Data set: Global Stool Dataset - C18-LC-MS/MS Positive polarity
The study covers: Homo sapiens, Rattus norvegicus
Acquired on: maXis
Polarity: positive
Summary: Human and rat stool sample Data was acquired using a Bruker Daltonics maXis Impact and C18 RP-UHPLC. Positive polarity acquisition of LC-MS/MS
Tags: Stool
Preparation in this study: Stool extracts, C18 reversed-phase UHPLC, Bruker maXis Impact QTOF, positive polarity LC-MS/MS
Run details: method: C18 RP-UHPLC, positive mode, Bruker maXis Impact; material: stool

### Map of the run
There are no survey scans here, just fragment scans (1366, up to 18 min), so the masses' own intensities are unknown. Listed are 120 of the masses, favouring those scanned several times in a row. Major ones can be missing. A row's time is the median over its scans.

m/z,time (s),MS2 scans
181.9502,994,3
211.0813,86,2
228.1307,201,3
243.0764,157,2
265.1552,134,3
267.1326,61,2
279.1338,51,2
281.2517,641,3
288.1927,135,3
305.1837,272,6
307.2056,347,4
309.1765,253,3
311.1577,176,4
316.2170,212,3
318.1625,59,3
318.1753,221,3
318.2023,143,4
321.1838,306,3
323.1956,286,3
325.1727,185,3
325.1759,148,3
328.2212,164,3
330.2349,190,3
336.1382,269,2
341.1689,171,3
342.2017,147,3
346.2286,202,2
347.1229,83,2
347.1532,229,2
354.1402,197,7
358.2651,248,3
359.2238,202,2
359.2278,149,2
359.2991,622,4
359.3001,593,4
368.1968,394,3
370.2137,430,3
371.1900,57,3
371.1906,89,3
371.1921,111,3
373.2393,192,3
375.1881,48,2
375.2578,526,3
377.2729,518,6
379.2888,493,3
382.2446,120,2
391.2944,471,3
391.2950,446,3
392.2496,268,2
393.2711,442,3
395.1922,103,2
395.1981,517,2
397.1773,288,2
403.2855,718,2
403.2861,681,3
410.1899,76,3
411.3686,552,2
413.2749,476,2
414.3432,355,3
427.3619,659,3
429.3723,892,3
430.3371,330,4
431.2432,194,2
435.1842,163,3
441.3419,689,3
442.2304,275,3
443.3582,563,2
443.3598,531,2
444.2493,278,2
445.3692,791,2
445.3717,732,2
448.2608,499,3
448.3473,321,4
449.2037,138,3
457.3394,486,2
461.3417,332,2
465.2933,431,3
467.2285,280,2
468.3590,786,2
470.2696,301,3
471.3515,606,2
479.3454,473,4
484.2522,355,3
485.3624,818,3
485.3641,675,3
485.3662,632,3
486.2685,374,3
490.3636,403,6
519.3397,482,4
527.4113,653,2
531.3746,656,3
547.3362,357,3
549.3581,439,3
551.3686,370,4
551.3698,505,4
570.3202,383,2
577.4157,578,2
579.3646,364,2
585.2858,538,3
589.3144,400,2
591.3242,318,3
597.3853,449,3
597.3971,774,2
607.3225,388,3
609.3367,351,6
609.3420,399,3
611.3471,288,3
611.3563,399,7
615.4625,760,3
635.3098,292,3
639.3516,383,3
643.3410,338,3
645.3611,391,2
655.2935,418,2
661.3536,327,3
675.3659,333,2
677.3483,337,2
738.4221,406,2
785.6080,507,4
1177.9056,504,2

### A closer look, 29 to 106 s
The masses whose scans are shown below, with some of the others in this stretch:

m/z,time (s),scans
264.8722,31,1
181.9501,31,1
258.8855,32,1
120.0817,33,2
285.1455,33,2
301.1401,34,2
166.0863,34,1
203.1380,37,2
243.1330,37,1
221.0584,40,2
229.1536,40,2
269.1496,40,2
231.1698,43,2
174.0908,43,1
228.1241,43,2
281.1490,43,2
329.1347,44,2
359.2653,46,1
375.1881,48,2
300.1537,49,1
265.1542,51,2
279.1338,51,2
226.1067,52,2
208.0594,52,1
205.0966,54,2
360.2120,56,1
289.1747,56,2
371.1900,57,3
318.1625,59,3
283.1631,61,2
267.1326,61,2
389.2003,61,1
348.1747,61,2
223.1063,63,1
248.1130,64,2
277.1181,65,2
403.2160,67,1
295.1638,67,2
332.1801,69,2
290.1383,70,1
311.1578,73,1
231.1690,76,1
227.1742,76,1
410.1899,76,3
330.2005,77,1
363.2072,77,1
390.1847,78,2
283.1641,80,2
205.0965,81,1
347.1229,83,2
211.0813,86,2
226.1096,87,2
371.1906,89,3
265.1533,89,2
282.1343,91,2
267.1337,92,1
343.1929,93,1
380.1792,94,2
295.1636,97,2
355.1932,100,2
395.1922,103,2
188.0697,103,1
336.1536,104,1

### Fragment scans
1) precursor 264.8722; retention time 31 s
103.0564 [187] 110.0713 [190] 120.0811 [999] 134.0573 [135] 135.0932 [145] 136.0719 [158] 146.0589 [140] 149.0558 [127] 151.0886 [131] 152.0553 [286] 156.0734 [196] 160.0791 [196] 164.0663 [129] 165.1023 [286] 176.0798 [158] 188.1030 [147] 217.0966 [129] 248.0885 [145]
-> No annotation.

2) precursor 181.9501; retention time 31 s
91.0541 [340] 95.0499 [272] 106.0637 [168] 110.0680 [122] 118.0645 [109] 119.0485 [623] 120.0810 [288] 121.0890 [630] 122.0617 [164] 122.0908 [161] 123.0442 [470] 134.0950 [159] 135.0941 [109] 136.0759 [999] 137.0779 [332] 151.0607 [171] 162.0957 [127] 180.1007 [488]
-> No annotation.

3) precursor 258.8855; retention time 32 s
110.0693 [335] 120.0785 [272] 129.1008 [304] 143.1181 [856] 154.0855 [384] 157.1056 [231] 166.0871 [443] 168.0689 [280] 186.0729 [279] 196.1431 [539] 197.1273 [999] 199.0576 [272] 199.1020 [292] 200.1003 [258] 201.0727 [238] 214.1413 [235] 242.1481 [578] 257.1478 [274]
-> No confident match or formula.

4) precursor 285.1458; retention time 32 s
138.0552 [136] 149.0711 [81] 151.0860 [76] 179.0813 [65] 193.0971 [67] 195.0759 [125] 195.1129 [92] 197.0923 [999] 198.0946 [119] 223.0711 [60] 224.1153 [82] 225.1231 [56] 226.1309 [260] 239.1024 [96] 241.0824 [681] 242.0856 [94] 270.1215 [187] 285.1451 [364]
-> C13H20N2O5, [M+H]+: Palythene or an isomer (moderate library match). CC=CNC1=C(OC)C(=NCC(=O)O)CC(O)(CO)C1 Ambiguous: CCC=NC1=C(OC)C(=NCC(=O)O)CC(O)(CO)C1 fits too.
Peak assignments:
- 285.1451 C13H21N2O5+ precursor
- 241.0824 C10H13N2O5+ loss of C3H8
- 239.1024 C11H15N2O4+ loss of C2H6O
- 197.0923 C9H13N2O3+ loss of C4H8O2
- 195.1129 C10H15N2O2+ loss of C3H6O3
- 179.0813 C9H11N2O2+ loss of C4H10O3
- 138.0552 C7H8NO2+ loss of C6H13NO3

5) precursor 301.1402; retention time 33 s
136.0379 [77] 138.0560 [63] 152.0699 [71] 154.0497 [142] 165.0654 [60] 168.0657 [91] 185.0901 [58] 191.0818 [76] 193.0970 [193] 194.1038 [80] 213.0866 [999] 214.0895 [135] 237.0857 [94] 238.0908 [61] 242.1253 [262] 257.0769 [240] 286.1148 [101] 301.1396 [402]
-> Ion C13H21N2O6+, likely [M+H]+ of C13H20N2O6; structure open. Class: Carboxylic acids and derivatives.
Peak assignments:
- 301.1396 C13H21N2O6+ precursor
- 257.0769 C10H13N2O6+ loss of C3H8
- 237.0857 C11H13N2O4+
- 213.0866 C9H13N2O4+ loss of C4H8O2
- 193.0970 C10H13N2O2+ loss of C3H8O4
- 191.0818 C10H11N2O2+
- 185.0901 C8H13N2O3+ loss of C5H8O3
- 168.0657 C8H10NO3+ loss of C5H11NO3
- 165.0654 C8H9N2O2+ loss of C5H12O4
- 154.0497 C7H8NO3+ loss of C6H13NO3
- 152.0699 C8H10NO2+ loss of C5H11NO4
- 138.0560 C7H8NO2+ loss of C6H13NO4
- 136.0379 C7H6NO2+ loss of C6H15NO4

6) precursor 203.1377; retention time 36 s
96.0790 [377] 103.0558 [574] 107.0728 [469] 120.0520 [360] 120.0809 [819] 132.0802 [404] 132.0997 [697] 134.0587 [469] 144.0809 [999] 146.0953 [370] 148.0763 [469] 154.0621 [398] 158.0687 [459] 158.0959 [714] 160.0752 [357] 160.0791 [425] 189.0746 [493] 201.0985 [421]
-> Ion formula probably C9H19N2O3+. A better scan would help confirm this. Some main peaks are unassigned, so the spectrum may be mixed.

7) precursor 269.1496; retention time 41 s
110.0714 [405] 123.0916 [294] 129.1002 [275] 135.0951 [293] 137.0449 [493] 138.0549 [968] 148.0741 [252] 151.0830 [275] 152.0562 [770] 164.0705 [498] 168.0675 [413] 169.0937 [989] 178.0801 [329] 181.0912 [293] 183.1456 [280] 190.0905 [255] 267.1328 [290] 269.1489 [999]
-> Mass differences fit C6H10O4 to 123.0916. Small ions: 123.0916 C7H11N2+.

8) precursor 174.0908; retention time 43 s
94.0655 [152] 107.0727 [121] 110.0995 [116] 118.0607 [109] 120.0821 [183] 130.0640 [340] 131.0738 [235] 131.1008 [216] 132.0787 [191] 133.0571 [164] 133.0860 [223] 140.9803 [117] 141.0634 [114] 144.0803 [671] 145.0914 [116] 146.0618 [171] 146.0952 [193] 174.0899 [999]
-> Ion C11H12NO+, likely [M+H]+ of C11H11NO; structure open.

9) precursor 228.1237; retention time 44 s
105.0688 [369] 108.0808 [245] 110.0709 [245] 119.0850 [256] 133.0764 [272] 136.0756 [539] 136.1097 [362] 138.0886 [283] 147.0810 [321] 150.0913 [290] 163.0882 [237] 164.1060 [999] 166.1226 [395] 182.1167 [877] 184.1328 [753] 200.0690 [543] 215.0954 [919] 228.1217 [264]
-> Ion formula probably C11H18NO4+.
Peak assignments:
- 228.1217 C11H18NO4+ precursor
- 184.1328 C10H18NO2+ loss of CO2
- 182.1167 C10H16NO2+ loss of CH2O2
- 166.1226 C10H16NO+ loss of CH2O3
- 164.1060 C10H14NO+ loss of CH2O2 + H2O
- 150.0913 C9H12NO+ loss of C2H6O3
- 147.0810 C10H11O+
- 136.0756 C8H10NO+ loss of C3H8O3
- 119.0850 C9H11+ loss of C2H7NO4
- 108.0808 C7H10N+ loss of C4H8O4
- 105.0688 C8H9+ loss of C3H9NO4

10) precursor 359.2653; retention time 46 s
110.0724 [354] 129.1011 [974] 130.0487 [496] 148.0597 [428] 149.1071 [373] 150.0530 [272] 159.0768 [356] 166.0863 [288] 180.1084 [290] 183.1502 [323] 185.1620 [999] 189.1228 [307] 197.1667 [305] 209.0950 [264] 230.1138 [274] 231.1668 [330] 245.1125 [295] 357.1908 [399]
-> Ion formula probably C17H35N4O4+. A better scan would help confirm this.

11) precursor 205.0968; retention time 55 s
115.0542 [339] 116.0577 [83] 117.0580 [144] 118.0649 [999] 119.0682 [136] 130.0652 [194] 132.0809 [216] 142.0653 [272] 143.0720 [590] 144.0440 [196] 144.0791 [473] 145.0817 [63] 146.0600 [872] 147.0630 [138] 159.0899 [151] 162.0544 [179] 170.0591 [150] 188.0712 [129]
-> Formula C11H12N2O2, ion [M+H]+. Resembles Tryptophan (NC(Cc1c[nH]c2ccccc12)C(=O)O) but not peak for peak; possibly an isomer.
Peak assignments:
- 188.0712 C11H10NO2+ loss of NH3
- 170.0591 C11H8NO+ loss of H2O + NH3
- 159.0899 C10H11N2+ loss of CH2O2
- 146.0600 C9H8NO+ loss of C2H5NO
- 144.0791 C10H10N+ loss of CH3NO2
- 142.0653 C10H8N+ loss of CH5NO2
- 132.0809 C9H10N+ loss of C2H3NO2
- 130.0652 C9H8N+ loss of C2H5NO2
- 118.0649 C8H8N+ loss of C3H5NO2
- 115.0542 C9H7+ loss of C2H6N2O2

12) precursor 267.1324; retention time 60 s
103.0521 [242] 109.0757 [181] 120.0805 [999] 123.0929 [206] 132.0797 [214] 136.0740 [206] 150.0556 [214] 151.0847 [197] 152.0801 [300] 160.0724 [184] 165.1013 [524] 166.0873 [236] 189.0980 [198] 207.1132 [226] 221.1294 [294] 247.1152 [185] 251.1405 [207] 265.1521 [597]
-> Ion formula probably C13H19N2O4+. A better scan would help confirm this.
Peak assignments:
- 221.1294 C12H17N2O2+ loss of CH2O2
- 207.1132 C11H15N2O2+ loss of C2H4O2
- 165.1013 C9H13N2O+ loss of C4H6O3
- 150.0556 C8H8NO2+ loss of C5H11NO2
- 136.0740 C8H10NO+ loss of C5H9NO3
- 132.0797 C9H10N+ loss of C4H9NO4
- 120.0805 C8H10N+ loss of C5H9NO4
- 109.0757 C6H9N2+ loss of C7H10O4

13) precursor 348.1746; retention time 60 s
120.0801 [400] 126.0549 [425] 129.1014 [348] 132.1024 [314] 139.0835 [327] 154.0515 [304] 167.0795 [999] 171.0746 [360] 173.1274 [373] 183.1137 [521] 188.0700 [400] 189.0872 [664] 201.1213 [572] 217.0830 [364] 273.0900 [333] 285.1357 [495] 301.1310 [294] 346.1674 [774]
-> Ion C14H26N3O7+, likely [M+H]+ of C14H25N3O7; structure open. A better scan would help confirm this.
Possible structures for C14H25N3O7 [M+H]+ (probability):
- Ser-Glu-Leu, CC(C)CC(NC(=O)C(CCC(=O)O)NC(=O)C(N)CO)C(=O)O: 8%
- Ser-Glu-Ile, CCC(C)C(NC(=O)C(CCC(=O)O)NC(=O)C(N)CO)C(=O)O: 8%
- other: 84%
Peak assignments:
- 217.0830 C8H13N2O5+ loss of C6H13NO2
- 201.1213 C9H17N2O3+ loss of C5H9NO4
- 189.0872 C7H13N2O4+ loss of C7H13NO3
- 188.0700 C11H10NO2+
- 183.1137 C9H15N2O2+ loss of C5H11NO5
- 173.1274 C8H17N2O2+ loss of C6H9NO5
- 171.0746 C7H11N2O3+ loss of C7H15NO4
- 132.1024 C6H14NO2+
- 129.1014 C6H13N2O+
- 126.0549 C6H8NO2+
- 120.0801 C8H10N+

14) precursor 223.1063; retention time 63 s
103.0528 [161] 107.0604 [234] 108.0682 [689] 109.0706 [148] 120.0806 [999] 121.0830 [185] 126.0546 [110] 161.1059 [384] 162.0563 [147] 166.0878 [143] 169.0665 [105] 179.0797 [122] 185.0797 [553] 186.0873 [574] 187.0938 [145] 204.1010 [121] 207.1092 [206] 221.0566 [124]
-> Tentatively Glycyl-phenylalanine, NCC(=O)NC(Cc1ccccc1)C(=O)O or a related isomer (C11H14N2O3, [M+H]+). Class: Carboxylic acids and derivatives.
Peak assignments:
- 179.0797 C9H11N2O2+ loss of C2H4O
- 161.1059 C10H13N2+ loss of CH2O3
- 126.0546 C6H8NO2+ loss of C5H7NO
- 120.0806 C8H10N+ loss of C3H5NO3
- 107.0604 C6H7N2+ loss of C5H8O3
- 103.0528 C8H7+ loss of C3H8N2O3

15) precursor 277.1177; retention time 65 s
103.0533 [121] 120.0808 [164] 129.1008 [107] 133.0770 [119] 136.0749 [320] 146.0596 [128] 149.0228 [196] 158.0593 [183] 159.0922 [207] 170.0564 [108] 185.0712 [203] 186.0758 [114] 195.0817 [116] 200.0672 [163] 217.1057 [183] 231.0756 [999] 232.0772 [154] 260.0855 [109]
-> Tentatively Oxagrelate, CCOC(=O)c1c(C)cc2c(CO)n[nH]c(=O)c2c1C (C14H16N2O4, [M+H]+).
Possible structures for C14H16N2O4 [M+H]+ (probability):
- Oxagrelate, CCOC(=O)c1c(C)cc2c(CO)n[nH]c(=O)c2c1C: 58%
- other: 42%
Peak assignments:
- 231.0756 C12H11N2O3+ loss of C2H6O
- 186.0758 C8H12NO4+ loss of C6H5N
- 185.0712 C11H9N2O+ loss of C3H8O3
- 159.0922 C10H11N2+ loss of C4H6O4
- 158.0593 C10H8NO+ loss of C4H9NO3
- 149.0228 C8H5O3+ loss of C6H12N2O
- 146.0596 C9H8NO+ loss of C5H9NO3
- 136.0749 C8H10NO+ loss of C6H7NO3
- 133.0770 C8H9N2+ loss of C6H8O4
- 129.1008 C6H13N2O+ loss of C8H4O3
- 120.0808 C8H10N+ loss of C6H7NO4
- 103.0533 C8H7+ loss of C6H10N2O4

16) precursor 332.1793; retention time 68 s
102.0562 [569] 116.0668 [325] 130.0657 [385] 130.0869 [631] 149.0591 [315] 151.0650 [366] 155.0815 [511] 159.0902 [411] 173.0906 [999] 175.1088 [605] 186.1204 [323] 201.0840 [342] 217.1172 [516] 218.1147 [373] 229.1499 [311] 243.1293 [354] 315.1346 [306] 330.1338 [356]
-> Ion formula probably C14H26N3O6+. A better scan would help confirm this.

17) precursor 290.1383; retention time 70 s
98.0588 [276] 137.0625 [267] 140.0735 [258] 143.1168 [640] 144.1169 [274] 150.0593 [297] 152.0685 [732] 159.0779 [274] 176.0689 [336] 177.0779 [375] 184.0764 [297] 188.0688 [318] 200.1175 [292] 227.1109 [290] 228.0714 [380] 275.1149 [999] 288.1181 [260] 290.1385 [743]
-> Ion C16H20NO4+, likely [M+H]+ of C16H19NO4; structure open. Some main peaks are unassigned, so the spectrum may be mixed.

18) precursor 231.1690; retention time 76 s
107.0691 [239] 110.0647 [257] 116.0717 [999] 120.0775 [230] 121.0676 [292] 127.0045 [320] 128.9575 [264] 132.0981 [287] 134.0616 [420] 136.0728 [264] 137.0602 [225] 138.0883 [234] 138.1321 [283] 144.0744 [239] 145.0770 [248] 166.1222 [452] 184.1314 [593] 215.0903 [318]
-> Small ions: 107.0691 C4H11O3+.

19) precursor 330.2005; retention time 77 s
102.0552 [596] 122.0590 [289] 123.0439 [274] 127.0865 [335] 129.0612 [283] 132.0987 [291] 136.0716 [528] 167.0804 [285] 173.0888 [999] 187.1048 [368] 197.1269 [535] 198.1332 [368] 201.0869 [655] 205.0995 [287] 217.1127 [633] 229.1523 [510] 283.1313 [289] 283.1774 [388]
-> Small ions: 102.0552 C4H8NO2+.

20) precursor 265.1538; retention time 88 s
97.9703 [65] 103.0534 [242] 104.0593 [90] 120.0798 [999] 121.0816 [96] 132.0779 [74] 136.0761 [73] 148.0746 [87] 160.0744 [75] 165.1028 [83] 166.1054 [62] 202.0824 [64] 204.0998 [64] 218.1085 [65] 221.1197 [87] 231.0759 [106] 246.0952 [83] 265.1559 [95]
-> Ion C14H21N2O3+, likely [M+H]+ of C14H20N2O3; structure open.
Peak assignments:
- 265.1559 C14H21N2O3+ precursor
- 204.0998 C12H14NO2+ loss of C2H7NO
- 165.1028 C9H13N2O+ loss of C5H8O2
- 160.0744 C10H10NO+ loss of C4H11NO2
- 148.0746 C9H10NO+ loss of C5H11NO2
- 136.0761 C8H10NO+ loss of C6H11NO2
- 120.0798 C8H10N+ loss of C6H11NO3
- 103.0534 C8H7+ loss of C6H14N2O3

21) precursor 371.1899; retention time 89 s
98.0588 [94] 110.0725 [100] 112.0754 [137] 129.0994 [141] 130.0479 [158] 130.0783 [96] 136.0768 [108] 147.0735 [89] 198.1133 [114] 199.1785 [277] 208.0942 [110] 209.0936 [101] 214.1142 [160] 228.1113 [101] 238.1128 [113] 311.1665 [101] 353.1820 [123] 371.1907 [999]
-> Mass differences fit C2H4O2 to 311.1665.

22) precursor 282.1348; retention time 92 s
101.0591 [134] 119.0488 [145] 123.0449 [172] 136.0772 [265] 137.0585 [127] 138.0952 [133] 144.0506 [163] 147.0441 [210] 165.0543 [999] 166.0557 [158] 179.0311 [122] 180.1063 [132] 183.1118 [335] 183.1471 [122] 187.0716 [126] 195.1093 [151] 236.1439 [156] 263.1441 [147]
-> Composition C14H20NO5+; not identified further. A better scan would help confirm this.

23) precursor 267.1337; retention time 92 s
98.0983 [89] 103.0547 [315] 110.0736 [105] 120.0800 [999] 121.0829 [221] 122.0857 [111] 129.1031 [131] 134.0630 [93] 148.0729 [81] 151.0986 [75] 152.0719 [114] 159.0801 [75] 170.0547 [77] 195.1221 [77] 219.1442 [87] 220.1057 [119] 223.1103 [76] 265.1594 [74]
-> Ion formula probably C13H19N2O4+. Class: Carboxylic acids and derivatives.
Peak assignments:
- 159.0801 C11H11O+ loss of C2H8N2O3
- 129.1031 C6H13N2O+ loss of C7H6O3
- 120.0800 C8H10N+ loss of C5H9NO4
- 103.0547 C8H7+ loss of C5H12N2O4

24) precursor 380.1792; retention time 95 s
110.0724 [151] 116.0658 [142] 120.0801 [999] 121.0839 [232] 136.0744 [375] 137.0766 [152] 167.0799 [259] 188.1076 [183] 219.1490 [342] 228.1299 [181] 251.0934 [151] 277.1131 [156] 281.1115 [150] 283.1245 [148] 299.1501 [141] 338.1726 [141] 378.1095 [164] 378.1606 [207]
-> Ion formula probably C16H27N3NaO6+. This ion alone may not settle the call.
Peak assignments:
- 338.1726 C16H24N3O5+
- 299.1501 C15H23O6+ loss of CH4N3Na
- 283.1245 C11H20N2NaO5+ loss of C5H7NO
- 277.1131 C12H18N2NaO4+ loss of C4H9NO2
- 228.1299 C8H19N3NaO3+ loss of C8H8O3
- 219.1490 C13H19N2O+ loss of C3H8NNaO5
- 188.1076 C12H14NO+
- 136.0744 C8H10NO+
- 120.0801 C8H10N+

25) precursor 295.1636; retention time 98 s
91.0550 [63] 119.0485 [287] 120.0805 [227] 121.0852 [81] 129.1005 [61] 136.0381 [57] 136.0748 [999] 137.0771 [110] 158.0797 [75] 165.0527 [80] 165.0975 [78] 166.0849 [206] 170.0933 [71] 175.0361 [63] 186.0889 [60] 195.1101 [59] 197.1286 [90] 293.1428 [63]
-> Tentatively H-Tyr-Leu-OH, CC(C)CC(NC(=O)C(N)Cc1ccc(O)cc1)C(=O)O or a related isomer (C15H22N2O4, [M+H]+). Class: Carboxylic acids and derivatives.
Peak assignments:
- 197.1286 C10H17N2O2+ loss of C5H6O2
- 166.0849 C9H12NO2+ loss of C6H11NO2
- 158.0797 C7H12NO3+ loss of C8H11NO
- 136.0748 C8H10NO+ loss of C7H13NO3
- 136.0381 C7H6NO2+ loss of C8H17NO2
- 120.0805 C8H10N+ loss of C7H13NO4
- 119.0485 C8H7O+ loss of C7H16N2O3
- 91.0550 C7H7+

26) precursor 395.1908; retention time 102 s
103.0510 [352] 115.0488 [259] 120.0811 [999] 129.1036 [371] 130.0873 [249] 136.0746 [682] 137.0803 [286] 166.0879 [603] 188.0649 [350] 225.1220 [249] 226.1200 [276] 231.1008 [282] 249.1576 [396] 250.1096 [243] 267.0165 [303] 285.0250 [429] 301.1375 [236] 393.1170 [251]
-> Small ions: 120.0811 C8H10N+, 115.0488 C4H7N2O2+.

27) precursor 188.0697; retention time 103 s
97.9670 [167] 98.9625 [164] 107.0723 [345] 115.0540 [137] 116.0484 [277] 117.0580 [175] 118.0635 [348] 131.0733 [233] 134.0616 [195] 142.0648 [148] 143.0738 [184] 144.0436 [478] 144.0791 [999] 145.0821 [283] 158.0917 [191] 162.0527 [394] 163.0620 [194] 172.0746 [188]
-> Composition C11H10NO2+; not identified further.

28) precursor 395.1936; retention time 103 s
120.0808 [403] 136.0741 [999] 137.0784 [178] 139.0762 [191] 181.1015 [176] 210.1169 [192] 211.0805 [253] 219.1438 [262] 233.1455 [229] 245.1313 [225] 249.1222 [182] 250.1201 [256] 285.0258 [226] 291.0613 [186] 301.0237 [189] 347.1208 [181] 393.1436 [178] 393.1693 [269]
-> Ion formula probably C18H27N4O6+. The call may need more than this one scan.
Possible structures for C18H26N4O6 [M+H]+ (probability):
- CC(NC(=O)C(Cc1ccccc1)NC(=O)C(NC(=O)CN)C(C)O)C(=O)O (in silico): 11%
- other: 89%
Peak assignments:
- 249.1222 C13H17N2O3+ loss of C5H10N2O3
- 219.1438 C8H19N4O3+ loss of C10H8O3
- 211.0805 C8H11N4O3+ loss of C10H16O3
- 181.1015 C14H13+
- 139.0762 C8H11O2+
- 120.0808 C8H10N+

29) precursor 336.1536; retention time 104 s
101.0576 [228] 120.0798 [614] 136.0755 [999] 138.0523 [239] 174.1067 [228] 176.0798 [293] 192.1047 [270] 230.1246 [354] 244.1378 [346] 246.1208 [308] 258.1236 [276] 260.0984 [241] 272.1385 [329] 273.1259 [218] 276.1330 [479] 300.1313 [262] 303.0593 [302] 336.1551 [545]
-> Mass differences fit 2 H2O to 300.1313, C2H4O2 to 276.1330, CH2O2 + H2O to 272.1385.

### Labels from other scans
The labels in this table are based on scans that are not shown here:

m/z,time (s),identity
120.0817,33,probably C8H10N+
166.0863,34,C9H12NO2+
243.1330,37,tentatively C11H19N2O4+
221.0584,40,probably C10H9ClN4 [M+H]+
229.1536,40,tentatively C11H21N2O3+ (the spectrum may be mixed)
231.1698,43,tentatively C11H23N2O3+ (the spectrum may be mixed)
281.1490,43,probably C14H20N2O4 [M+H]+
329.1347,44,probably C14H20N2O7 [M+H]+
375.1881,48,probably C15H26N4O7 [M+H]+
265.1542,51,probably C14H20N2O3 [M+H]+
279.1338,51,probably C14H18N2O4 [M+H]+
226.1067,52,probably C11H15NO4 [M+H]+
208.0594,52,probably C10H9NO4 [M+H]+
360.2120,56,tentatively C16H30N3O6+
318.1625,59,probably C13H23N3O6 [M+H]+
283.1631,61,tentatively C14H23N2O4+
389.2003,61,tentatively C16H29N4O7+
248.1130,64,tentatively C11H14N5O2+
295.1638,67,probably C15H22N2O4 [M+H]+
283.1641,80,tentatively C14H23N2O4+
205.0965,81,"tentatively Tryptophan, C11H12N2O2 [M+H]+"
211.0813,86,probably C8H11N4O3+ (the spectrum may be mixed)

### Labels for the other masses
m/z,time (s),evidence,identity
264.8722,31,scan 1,not assigned
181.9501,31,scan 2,not assigned
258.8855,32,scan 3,not assigned
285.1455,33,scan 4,"tentatively Palythene or an isomer, C13H20N2O5 [M+H]+"
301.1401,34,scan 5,probably C13H20N2O6 [M+H]+
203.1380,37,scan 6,tentatively C9H19N2O3+ (the spectrum may be mixed)
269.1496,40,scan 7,not assigned
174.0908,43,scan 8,probably C11H11NO [M+H]+
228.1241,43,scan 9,tentatively C11H18NO4+
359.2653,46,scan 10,tentatively C17H35N4O4+
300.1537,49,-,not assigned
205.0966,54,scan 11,"tentatively Tryptophan or an isomer, C11H12N2O2 [M+H]+"
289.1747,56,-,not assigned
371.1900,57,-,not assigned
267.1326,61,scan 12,tentatively C13H19N2O4+
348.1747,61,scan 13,probably C14H25N3O7 [M+H]+
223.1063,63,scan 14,"tentatively Glycyl-phenylalanine or an isomer, C11H14N2O3 [M+H]+"
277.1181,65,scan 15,"tentatively Oxagrelate, C14H16N2O4 [M+H]+"
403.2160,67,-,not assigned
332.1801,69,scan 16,tentatively C14H26N3O6+
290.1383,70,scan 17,probably C16H19NO4 [M+H]+ (the spectrum may be mixed)
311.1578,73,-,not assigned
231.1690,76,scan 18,not assigned
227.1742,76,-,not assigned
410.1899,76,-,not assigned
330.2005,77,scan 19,not assigned
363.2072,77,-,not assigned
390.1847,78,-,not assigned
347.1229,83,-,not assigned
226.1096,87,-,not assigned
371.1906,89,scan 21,not assigned
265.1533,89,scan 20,probably C14H20N2O3 [M+H]+
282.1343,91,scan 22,probably C14H20NO5+
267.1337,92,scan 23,tentatively C13H19N2O4+
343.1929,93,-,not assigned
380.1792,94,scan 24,tentatively C16H27N3NaO6+
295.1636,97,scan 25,"tentatively H-Tyr-Leu-OH or an isomer, C15H22N2O4 [M+H]+"
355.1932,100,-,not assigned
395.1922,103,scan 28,tentatively C18H27N4O6+
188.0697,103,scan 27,probably C11H10NO2+
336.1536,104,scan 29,not assigned